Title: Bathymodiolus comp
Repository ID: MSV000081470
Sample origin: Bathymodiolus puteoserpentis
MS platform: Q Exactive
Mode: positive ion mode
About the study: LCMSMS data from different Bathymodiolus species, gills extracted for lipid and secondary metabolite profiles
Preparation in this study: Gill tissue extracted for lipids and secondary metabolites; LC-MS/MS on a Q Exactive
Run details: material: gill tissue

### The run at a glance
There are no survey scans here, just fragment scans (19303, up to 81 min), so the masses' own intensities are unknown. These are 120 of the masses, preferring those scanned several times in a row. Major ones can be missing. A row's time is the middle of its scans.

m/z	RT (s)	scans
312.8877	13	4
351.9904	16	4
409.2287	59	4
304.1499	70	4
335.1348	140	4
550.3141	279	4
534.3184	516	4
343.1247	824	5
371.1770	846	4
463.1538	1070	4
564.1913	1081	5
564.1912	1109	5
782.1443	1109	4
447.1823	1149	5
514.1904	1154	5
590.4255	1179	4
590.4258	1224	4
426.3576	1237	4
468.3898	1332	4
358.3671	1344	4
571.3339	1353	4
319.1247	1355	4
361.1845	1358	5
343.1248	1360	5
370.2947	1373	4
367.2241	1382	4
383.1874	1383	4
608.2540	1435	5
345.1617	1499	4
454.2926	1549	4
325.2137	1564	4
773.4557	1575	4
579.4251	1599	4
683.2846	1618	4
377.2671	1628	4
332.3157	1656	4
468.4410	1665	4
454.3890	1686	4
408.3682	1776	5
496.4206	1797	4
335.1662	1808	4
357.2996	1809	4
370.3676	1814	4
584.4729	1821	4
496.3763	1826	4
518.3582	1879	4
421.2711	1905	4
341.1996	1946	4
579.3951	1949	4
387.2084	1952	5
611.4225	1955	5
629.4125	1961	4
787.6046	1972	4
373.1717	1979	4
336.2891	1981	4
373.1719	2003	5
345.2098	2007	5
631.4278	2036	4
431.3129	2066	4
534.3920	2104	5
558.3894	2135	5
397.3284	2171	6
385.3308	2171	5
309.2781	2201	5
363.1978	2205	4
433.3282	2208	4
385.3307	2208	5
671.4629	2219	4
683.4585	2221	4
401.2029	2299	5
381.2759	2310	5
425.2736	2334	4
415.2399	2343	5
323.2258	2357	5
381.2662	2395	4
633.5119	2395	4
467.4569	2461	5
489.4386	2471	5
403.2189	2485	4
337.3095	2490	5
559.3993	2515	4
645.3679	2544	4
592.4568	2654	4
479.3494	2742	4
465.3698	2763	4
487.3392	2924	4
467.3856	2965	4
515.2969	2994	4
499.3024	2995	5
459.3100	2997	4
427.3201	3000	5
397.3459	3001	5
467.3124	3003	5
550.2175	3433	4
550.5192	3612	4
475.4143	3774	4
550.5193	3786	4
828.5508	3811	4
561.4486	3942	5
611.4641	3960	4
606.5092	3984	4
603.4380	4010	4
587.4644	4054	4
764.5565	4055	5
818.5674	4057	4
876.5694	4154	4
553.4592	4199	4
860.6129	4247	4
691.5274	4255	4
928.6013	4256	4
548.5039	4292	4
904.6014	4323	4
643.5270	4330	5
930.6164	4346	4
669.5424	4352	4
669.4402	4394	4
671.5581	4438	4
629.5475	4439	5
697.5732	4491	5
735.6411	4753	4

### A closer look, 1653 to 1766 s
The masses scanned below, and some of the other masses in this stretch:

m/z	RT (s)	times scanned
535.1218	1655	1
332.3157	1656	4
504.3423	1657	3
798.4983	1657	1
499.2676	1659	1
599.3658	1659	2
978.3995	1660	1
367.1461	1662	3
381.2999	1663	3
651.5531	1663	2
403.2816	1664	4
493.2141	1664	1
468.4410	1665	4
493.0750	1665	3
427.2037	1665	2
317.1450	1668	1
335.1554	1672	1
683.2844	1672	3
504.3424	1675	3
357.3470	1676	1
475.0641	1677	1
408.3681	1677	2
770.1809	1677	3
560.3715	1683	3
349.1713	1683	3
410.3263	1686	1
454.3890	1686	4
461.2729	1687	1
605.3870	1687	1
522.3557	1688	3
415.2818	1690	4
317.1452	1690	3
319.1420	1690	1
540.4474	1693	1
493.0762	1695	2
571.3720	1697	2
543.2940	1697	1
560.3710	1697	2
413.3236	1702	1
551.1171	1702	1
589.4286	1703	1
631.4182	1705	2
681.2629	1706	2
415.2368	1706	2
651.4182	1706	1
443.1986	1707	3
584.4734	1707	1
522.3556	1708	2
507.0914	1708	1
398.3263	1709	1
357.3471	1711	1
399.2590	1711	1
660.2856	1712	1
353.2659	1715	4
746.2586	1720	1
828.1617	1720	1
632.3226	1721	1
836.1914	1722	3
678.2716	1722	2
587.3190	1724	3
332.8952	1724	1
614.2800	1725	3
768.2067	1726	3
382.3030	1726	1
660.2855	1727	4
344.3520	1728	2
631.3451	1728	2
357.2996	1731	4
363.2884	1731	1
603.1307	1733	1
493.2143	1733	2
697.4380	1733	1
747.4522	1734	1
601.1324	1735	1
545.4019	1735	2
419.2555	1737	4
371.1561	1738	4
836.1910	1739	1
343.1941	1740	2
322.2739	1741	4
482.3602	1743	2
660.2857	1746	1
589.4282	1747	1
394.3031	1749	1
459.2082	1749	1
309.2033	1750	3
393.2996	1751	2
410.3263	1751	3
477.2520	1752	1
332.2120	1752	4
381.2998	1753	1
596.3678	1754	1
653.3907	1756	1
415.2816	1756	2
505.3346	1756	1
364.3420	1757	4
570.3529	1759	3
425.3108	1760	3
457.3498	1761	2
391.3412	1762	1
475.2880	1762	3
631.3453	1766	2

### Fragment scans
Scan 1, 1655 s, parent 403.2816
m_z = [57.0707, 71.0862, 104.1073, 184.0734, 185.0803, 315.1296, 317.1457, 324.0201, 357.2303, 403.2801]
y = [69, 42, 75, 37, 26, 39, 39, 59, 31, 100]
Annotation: Low-mass fragments fit 104.1073 C5H14NO+, 71.0862 C5H11+. Often a marker: 104.1073 (choline); isomers are possible.

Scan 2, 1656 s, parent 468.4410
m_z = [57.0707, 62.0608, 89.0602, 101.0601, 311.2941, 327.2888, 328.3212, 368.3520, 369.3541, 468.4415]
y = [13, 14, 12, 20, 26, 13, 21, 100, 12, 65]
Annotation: Tentatively CCCCCCCCCCCCCCCCCC(=O)OCCN1C(C)(C)CC(O)CC1(C)C or a related isomer (C29H57NO3, [M+H]+).
Peak formulas, by exact mass:
468.4415 = C29H58NO3+ precursor
368.3520 = C23H46NO2+
328.3212 = C20H42NO2+
101.0601 = C5H9O2+
62.0608 = C2H8NO+
57.0707 = C4H9+

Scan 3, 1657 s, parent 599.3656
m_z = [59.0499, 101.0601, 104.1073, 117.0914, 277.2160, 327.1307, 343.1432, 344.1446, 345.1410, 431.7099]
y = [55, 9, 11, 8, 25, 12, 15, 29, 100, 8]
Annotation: Low-mass fragments fit 117.0914 C6H13O2+, 104.1073 C5H14NO+, 101.0601 C5H9O2+.

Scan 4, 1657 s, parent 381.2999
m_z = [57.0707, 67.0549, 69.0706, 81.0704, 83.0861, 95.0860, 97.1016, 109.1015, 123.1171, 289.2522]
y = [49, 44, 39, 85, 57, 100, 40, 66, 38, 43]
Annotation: A weak lead: MG 20:3, C23H40O4, [M+H]+.
Peak formulas, by exact mass:
123.1171 = C9H15+
109.1015 = C8H13+
97.1016 = C7H13+
95.0860 = C7H11+
83.0861 = C6H11+
81.0704 = C6H9+
69.0706 = C5H9+
67.0549 = C5H7+
57.0707 = C4H9+

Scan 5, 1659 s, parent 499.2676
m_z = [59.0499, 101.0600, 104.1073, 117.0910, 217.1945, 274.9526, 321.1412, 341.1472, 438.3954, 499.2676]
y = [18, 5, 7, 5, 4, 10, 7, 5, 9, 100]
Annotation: Low-mass fragments fit 117.0910 C6H13O2+, 104.1073 C5H14NO+, 101.0600 C5H9O2+. Often a marker: 104.1073 (choline); isomers are possible.

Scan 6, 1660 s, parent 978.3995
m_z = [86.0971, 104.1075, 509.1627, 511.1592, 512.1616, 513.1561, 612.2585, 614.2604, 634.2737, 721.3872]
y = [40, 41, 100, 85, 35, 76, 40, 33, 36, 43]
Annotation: Low-mass fragments fit 104.1075 C5H14NO+, 86.0971 C5H12N+. Often a marker: 104.1075 (choline), 86.0971 (leucine or isoleucine immonium); isomers are possible.

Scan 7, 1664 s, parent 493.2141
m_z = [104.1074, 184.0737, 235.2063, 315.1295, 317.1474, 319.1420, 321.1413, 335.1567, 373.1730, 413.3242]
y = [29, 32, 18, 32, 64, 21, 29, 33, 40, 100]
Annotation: Low-mass fragments fit 104.1074 C5H14NO+. Often a marker: 104.1074 (choline); isomers are possible.

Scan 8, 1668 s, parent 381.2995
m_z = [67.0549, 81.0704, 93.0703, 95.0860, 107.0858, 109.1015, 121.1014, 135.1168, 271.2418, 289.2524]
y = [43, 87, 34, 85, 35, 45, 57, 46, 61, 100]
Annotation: Likely formula C23H40O4 ([M+H]+, ion C23H41O4+).
Peak formulas, by exact mass:
289.2524 = C20H33O+
135.1168 = C10H15+
121.1014 = C9H13+
109.1015 = C8H13+
107.0858 = C8H11+
95.0860 = C7H11+
93.0703 = C7H9+
81.0704 = C6H9+
67.0549 = C5H7+

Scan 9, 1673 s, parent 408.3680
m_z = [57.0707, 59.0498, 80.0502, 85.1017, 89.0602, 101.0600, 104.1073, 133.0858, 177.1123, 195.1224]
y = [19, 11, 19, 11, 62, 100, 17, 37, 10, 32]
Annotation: Likely formula C22H46O5 ([M+NH4]+, ion C22H50NO5+). Class: Organooxygen compounds.
Ranked candidates for C22H46O5 [M+NH4]+:
0.45 2-[2-[2-(2-tetradecoxyethoxy)ethoxy]ethoxy]ethanol, CCCCCCCCCCCCCCOCCOCCOCCOCCO
0.55 other
Peak formulas, by exact mass:
195.1224 = C8H19O5+
101.0600 = C5H9O2+
85.1017 = C6H13+
59.0498 = C3H7O+
57.0707 = C4H9+

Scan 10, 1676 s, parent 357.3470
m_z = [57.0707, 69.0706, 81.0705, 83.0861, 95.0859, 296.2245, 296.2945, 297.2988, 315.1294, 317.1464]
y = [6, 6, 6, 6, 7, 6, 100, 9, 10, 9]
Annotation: Low-mass fragments fit 95.0859 C7H11+, 83.0861 C6H11+, 81.0705 C6H9+, 69.0706 C5H9+.

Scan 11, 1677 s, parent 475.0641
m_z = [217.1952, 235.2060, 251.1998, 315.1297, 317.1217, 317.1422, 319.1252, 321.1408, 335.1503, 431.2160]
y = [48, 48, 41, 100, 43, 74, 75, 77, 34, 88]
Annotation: Not annotated.

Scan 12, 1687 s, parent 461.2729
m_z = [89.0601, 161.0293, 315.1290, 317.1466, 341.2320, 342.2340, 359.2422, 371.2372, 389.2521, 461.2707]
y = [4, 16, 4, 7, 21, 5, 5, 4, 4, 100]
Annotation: Low-mass fragments fit 89.0601 C4H9O2+. Often a marker: 89.0601 (polyethylene glycol unit); isomers are possible.

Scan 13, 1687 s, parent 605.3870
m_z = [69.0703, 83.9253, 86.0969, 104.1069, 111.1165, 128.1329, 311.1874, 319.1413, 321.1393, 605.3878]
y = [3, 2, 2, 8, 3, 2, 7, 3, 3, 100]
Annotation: Low-mass fragments fit 104.1069 C5H14NO+, 86.0969 C5H12N+, 69.0703 C5H9+. Often a marker: 104.1069 (choline), 86.0969 (leucine or isoleucine immonium); isomers are possible.

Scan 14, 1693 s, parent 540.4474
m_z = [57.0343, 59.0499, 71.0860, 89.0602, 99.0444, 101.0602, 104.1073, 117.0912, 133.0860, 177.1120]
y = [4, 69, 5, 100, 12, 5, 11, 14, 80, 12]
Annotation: Tentatively CCCCCCCCCCCCCCOCCOCCOCCOCCOCCOCCOCCO or a related isomer (C28H58O8, [M+NH4]+). Class: Organooxygen compounds.
Ranked candidates for C28H58O8 [M+NH4]+:
0.29 CCCCCCCCCCCCCCOCCOCCOCCOCCOCCOCCOCCO
0.17 CCCCCCCCCCCCOCC(C)OCC(C)OCCOCCOCCOCCOCCO
0.10 CCCCCCCCCCCCCOCC(C)OCCOCCOCCOCCOCCOCCO
0.44 other
Peak formulas, by exact mass:
117.0912 = C6H13O2+
101.0602 = C5H9O2+
99.0444 = C5H7O2+
71.0860 = C5H11+
59.0499 = C3H7O+
57.0343 = C3H5O+

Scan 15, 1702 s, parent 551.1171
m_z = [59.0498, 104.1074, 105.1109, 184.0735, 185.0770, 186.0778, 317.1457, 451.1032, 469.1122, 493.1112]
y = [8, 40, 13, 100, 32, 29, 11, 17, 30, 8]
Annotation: Low-mass fragments fit 104.1074 C5H14NO+, 59.0498 C3H7O+. Often a marker: 104.1074 (choline); isomers are possible.

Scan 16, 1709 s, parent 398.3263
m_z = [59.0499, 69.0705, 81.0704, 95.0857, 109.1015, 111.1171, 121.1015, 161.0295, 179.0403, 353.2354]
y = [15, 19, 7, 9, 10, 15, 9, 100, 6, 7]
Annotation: Ion formula probably C23H44NO4+. Some main peaks are unassigned, so the spectrum may be mixed.

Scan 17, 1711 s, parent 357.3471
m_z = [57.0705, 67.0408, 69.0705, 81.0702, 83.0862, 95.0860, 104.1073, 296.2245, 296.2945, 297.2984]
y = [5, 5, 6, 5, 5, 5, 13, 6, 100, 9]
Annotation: Ion formula probably C21H45N2O2+.

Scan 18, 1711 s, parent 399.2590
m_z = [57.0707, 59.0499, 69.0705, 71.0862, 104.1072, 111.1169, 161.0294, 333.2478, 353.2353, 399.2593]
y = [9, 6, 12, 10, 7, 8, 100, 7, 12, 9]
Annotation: Low-mass fragments fit 111.1169 C8H15+, 104.1072 C5H14NO+, 71.0862 C5H11+, 69.0705 C5H9+.

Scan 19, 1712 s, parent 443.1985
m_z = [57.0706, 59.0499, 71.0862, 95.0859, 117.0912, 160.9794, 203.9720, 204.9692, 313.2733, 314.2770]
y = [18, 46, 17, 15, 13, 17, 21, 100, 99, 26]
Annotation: Low-mass fragments fit 117.0912 C6H13O2+, 95.0859 C7H11+, 71.0862 C5H11+.

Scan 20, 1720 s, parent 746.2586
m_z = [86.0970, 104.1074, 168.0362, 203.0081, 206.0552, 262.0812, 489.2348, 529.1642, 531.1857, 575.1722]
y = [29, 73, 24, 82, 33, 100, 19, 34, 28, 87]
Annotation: Low-mass fragments fit 104.1074 C5H14NO+, 86.0970 C5H12N+. Often a marker: 104.1074 (choline), 86.0970 (leucine or isoleucine immonium); isomers are possible.

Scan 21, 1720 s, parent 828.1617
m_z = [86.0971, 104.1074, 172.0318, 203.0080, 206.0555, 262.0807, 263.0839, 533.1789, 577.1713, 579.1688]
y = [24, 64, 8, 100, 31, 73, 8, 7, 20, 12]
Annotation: Low-mass fragments fit 104.1074 C5H14NO+, 86.0971 C5H12N+. Often a marker: 104.1074 (choline), 86.0971 (leucine or isoleucine immonium); isomers are possible.

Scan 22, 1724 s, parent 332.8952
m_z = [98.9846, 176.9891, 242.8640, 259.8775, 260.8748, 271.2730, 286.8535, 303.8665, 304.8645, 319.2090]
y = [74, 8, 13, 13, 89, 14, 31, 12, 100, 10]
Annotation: Reads as inorganic or metal-containing ion.

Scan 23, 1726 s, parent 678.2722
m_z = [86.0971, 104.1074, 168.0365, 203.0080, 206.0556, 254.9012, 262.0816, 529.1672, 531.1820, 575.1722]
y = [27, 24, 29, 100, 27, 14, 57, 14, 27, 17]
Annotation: Low-mass fragments fit 104.1074 C5H14NO+, 86.0971 C5H12N+. Often a marker: 104.1074 (choline), 86.0971 (leucine or isoleucine immonium); isomers are possible.

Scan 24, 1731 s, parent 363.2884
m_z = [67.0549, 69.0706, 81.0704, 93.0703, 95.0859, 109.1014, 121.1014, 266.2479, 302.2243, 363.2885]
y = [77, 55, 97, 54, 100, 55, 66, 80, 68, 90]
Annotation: Low-mass fragments fit 121.1014 C9H13+, 109.1014 C8H13+, 95.0859 C7H11+, 93.0703 C7H9+, 81.0704 C6H9+, 69.0706 C5H9+, 67.0549 C5H7+.

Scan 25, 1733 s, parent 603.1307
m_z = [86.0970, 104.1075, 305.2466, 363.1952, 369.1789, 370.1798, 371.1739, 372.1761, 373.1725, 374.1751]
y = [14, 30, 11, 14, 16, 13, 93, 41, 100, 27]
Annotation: Low-mass fragments fit 104.1075 C5H14NO+, 86.0970 C5H12N+. Often a marker: 104.1075 (choline); isomers are possible.

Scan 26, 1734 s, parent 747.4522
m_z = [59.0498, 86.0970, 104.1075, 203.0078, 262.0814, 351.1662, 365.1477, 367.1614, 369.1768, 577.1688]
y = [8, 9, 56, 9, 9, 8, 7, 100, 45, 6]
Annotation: Low-mass fragments fit 104.1075 C5H14NO+, 86.0970 C5H12N+, 59.0498 C3H7O+. Often a marker: 104.1075 (choline); isomers are possible.

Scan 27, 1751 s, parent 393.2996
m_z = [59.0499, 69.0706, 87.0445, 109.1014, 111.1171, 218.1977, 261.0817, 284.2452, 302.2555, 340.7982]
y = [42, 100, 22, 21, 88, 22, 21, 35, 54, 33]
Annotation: Composition C24H41O4+; not identified further.
Peak formulas, by exact mass:
111.1171 = C8H15+
109.1014 = C8H13+
87.0445 = C4H7O2+
69.0706 = C5H9+
59.0499 = C3H7O+

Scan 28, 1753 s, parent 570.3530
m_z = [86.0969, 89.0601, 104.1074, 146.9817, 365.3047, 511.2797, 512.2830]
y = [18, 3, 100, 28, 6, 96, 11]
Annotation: A weak lead: LPC 20:2, C28H54NO7P, [M+Na]+.
Peak formulas, by exact mass:
511.2797 = C25H45NaO7P+
365.3047 = C21H42NaO3+
146.9817 = C2H5NaO4P+
104.1074 = C5H14NO+
86.0969 = C5H12N+

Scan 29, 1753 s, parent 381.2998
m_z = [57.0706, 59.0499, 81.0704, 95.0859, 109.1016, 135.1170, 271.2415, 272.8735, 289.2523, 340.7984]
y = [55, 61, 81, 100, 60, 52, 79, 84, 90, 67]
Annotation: Likely formula C23H40O4 ([M+H]+, ion C23H41O4+). Class: Glycerolipids.
Peak formulas, by exact mass:
135.1170 = C10H15+
109.1016 = C8H13+
95.0859 = C7H11+
81.0704 = C6H9+
59.0499 = C3H7O+
57.0706 = C4H9+

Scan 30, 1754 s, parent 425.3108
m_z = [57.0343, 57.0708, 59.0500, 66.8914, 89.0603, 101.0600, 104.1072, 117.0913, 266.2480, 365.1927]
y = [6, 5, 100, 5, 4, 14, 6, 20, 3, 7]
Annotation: Likely PPG (7), CC(O)COC(C)COC(C)COC(C)COC(C)COC(C)COC(C)CO (C21H44O8, [M+H]+).
Ranked candidates for C21H44O8 [M+H]+:
0.70 PPG (7), CC(O)COC(C)COC(C)COC(C)COC(C)COC(C)COC(C)CO
0.30 other
Peak formulas, by exact mass:
117.0913 = C6H13O2+
101.0600 = C5H9O2+
59.0500 = C3H7O+
57.0708 = C4H9+
57.0343 = C3H5O+

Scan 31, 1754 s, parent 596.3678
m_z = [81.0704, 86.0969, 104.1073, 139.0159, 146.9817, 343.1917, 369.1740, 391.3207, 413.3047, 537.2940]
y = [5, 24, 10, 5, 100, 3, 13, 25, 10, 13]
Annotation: Likely formula C30H56NO7P ([M+Na]+, ion C30H56NNaO7P+). Class: Glycerophospholipids.
Peak formulas, by exact mass:
146.9817 = C2H5NaO4P+
104.1073 = C5H14NO+
86.0969 = C5H12N+
81.0704 = C6H9+

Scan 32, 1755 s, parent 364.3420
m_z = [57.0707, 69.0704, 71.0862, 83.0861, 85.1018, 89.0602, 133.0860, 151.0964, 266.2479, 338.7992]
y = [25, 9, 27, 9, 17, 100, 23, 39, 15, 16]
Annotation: Tentatively 2-[2-(2-tetradecoxyethoxy)ethoxy]ethanol, CCCCCCCCCCCCCCOCCOCCOCCO or a related isomer (C20H42O4, [M+NH4]+).
Peak formulas, by exact mass:
266.2479 = C17H32NO+
151.0964 = C6H15O4+
85.1018 = C6H13+
83.0861 = C6H11+
71.0862 = C5H11+
69.0704 = C5H9+
57.0707 = C4H9+

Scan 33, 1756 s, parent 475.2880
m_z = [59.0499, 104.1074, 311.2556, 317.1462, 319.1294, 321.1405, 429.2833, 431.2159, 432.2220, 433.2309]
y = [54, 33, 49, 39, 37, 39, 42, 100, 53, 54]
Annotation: Mass differences fit CH2O2 to 429.2833. Low-mass fragments fit 104.1074 C5H14NO+. Often a marker: 104.1074 (choline); isomers are possible.

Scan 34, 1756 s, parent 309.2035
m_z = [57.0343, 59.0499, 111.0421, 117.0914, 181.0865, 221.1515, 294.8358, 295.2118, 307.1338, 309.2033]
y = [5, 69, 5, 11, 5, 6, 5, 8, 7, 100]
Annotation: [M+Na]+ of C16H30O4; best candidate, uncertain: 2,2,4-Trimethyl-1,3-pentadienol diisobutyrate, CC(C)C(=O)OCC(C)(C)C(OC(=O)C(C)C)C(C)C.
Ranked candidates for C16H30O4 [M+Na]+:
0.51 2,2,4-Trimethyl-1,3-pentadienol diisobutyrate, CC(C)C(=O)OCC(C)(C)C(OC(=O)C(C)C)C(C)C
0.49 other
Peak formulas, by exact mass:
309.2033 = C16H30NaO4+ precursor
221.1515 = C12H22NaO2+
117.0914 = C6H13O2+
111.0421 = C4H8NaO2+
59.0499 = C3H7O+
57.0343 = C3H5O+

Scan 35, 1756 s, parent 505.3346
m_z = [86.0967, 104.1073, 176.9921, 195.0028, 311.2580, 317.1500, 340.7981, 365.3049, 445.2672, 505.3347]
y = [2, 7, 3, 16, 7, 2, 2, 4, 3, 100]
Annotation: Low-mass fragments fit 104.1073 C5H14NO+, 86.0967 C5H12N+. Often a marker: 104.1073 (choline); isomers are possible.

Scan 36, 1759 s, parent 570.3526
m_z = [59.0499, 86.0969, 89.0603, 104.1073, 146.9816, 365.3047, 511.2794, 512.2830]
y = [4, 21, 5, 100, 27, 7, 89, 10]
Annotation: A weak lead: LPC 20:2, C28H54NO7P, [M+Na]+.
Peak formulas, by exact mass:
511.2794 = C25H45NaO7P+
146.9816 = C2H5NaO4P+
104.1073 = C5H14NO+
86.0969 = C5H12N+

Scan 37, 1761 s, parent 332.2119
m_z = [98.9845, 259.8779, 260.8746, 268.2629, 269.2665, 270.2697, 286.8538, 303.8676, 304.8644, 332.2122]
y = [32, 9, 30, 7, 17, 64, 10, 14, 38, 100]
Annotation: Unknown.

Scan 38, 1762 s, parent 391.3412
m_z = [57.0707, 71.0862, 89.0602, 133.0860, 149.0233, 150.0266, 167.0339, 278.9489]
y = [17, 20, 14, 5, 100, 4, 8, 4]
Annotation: Ion formula probably C22H47O5+.

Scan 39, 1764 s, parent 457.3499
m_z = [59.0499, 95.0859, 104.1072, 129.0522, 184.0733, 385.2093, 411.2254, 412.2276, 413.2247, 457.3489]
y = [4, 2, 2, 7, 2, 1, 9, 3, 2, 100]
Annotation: Low-mass fragments fit 104.1072 C5H14NO+, 95.0859 C7H11+, 59.0499 C3H7O+. Often a marker: 104.1072 (choline); isomers are possible.

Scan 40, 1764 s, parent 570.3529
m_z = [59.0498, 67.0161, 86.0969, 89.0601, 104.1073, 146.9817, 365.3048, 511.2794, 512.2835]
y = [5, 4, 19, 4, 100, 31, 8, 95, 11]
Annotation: A weak lead: LPC 20:2, C28H54NO7P, [M+Na]+.
Peak formulas, by exact mass:
511.2794 = C25H45NaO7P+
146.9817 = C2H5NaO4P+
104.1073 = C5H14NO+
86.0969 = C5H12N+
59.0498 = C3H7O+

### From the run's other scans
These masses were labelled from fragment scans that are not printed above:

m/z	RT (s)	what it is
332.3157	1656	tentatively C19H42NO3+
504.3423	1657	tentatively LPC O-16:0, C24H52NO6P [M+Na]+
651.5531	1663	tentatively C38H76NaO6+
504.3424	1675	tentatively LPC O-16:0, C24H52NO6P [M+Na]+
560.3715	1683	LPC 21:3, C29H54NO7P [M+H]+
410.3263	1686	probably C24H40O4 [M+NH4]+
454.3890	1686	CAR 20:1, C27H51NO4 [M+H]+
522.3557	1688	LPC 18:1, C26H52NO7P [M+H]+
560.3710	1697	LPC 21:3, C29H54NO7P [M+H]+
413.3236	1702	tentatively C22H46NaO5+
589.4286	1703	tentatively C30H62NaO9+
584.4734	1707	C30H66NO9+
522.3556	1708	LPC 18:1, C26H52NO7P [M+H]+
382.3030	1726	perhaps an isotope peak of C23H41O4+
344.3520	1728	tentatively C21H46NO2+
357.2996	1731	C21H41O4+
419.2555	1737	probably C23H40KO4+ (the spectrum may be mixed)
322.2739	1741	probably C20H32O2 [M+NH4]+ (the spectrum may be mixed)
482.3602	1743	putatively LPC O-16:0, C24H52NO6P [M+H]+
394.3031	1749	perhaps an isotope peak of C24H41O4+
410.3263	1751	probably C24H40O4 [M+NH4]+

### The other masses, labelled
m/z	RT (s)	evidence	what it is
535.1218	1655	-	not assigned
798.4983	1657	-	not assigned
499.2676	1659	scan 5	not assigned
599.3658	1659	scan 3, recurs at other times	not assigned (perhaps background, or a peak's tail)
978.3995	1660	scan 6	not assigned
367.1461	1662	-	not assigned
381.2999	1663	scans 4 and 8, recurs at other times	tentatively MG 20:3, C23H40O4 [M+H]+ (perhaps background, or a peak's tail)
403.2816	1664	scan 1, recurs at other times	not assigned (perhaps background, or a peak's tail)
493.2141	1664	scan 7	not assigned
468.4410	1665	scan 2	tentatively CCCCCCCCCCCCCCCCCC(=O)OCCN1C(C)(C)CC(O)CC1(C)C or an isomer, C29H57NO3 [M+H]+, usually a lab contaminant
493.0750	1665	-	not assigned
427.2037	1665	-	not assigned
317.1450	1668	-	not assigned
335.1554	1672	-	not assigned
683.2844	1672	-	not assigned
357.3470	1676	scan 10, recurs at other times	not assigned (perhaps background, or a peak's tail)
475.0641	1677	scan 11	not assigned
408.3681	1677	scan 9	probably C22H46O5 [M+NH4]+, in a PEG-type series, so probably a contaminant
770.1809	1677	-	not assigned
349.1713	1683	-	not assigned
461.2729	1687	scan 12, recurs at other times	not assigned (perhaps background, or a peak's tail)
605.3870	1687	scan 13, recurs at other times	not assigned (perhaps background, or a peak's tail)
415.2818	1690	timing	probably [M+Na]+ of the molecule that gives 410.3263 (C24H40O4)
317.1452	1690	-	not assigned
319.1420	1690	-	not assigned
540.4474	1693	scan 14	tentatively CCCCCCCCCCCCCCOCCOCCOCCOCCOCCOCCOCCO or an isomer, C28H58O8 [M+NH4]+, usually a lab contaminant
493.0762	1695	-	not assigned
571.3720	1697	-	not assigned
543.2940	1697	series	probably a PEG-type polymer or detergent, in a series with steps of C2H4O
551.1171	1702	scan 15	not assigned
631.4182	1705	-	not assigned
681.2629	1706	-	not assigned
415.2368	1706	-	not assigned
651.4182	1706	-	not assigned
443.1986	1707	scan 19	not assigned
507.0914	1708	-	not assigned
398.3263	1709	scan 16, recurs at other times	tentatively C23H44NO4+ (the spectrum may be mixed) (perhaps background, or a peak's tail)
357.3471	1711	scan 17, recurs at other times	tentatively C21H45N2O2+ (perhaps background, or a peak's tail)
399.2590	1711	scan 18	not assigned
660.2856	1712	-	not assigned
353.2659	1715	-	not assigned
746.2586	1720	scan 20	not assigned
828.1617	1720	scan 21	not assigned
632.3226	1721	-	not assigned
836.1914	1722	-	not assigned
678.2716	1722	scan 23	not assigned
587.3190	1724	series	probably a PEG-type polymer or detergent, in a series with steps of C2H4O
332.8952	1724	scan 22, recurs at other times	probably an inorganic or metal-containing ion (perhaps background, or a peak's tail)
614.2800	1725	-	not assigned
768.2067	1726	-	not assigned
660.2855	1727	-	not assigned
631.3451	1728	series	probably a PEG-type polymer or detergent, in a series with steps of C2H4O
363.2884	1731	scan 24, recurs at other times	not assigned (perhaps background, or a peak's tail)
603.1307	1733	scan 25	not assigned
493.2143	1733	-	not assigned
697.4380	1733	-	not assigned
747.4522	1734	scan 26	not assigned
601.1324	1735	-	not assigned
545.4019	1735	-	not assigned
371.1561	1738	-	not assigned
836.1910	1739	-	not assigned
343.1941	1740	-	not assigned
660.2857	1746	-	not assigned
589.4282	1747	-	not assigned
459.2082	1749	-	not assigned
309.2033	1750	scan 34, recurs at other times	tentatively 2,2,4-Trimethyl-1,3-pentadienol diisobutyrate, C16H30O4 [M+Na]+, usually a lab contaminant (perhaps background, or a peak's tail)
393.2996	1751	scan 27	C24H41O4+
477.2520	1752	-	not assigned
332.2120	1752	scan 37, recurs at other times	not assigned (perhaps background, or a peak's tail)
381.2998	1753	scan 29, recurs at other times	probably C23H40O4 [M+H]+ (perhaps background, or a peak's tail)
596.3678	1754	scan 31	probably C30H56NO7P [M+Na]+
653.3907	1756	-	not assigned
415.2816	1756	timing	probably [M+Na]+ of the molecule that gives 410.3263 (C24H40O4)
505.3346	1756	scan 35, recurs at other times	not assigned (perhaps background, or a peak's tail)
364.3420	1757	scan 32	tentatively 2-[2-(2-tetradecoxyethoxy)ethoxy]ethanol or an isomer, C20H42O4 [M+NH4]+, usually a lab contaminant
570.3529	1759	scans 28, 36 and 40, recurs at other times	tentatively LPC 20:2, C28H54NO7P [M+Na]+ (perhaps background, or a peak's tail)
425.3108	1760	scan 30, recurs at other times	likely PPG (7), C21H44O8 [M+H]+, usually a lab contaminant (perhaps background, or a peak's tail)
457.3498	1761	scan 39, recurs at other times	not assigned (perhaps background, or a peak's tail)
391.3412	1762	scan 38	tentatively C22H47O5+
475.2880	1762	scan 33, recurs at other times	not assigned (perhaps background, or a peak's tail)
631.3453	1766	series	probably a PEG-type polymer or detergent, in a series with steps of C2H4O

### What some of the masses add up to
- At 1686 s, 2 masses probably come from one molecule, C24H40O4: 410.3263 [M+NH4]+ and 415.2818 [M+Na]+.
- At 1751 s, 2 masses probably come from one molecule, C24H40O4: 410.3263 [M+NH4]+ and 415.2816 [M+Na]+.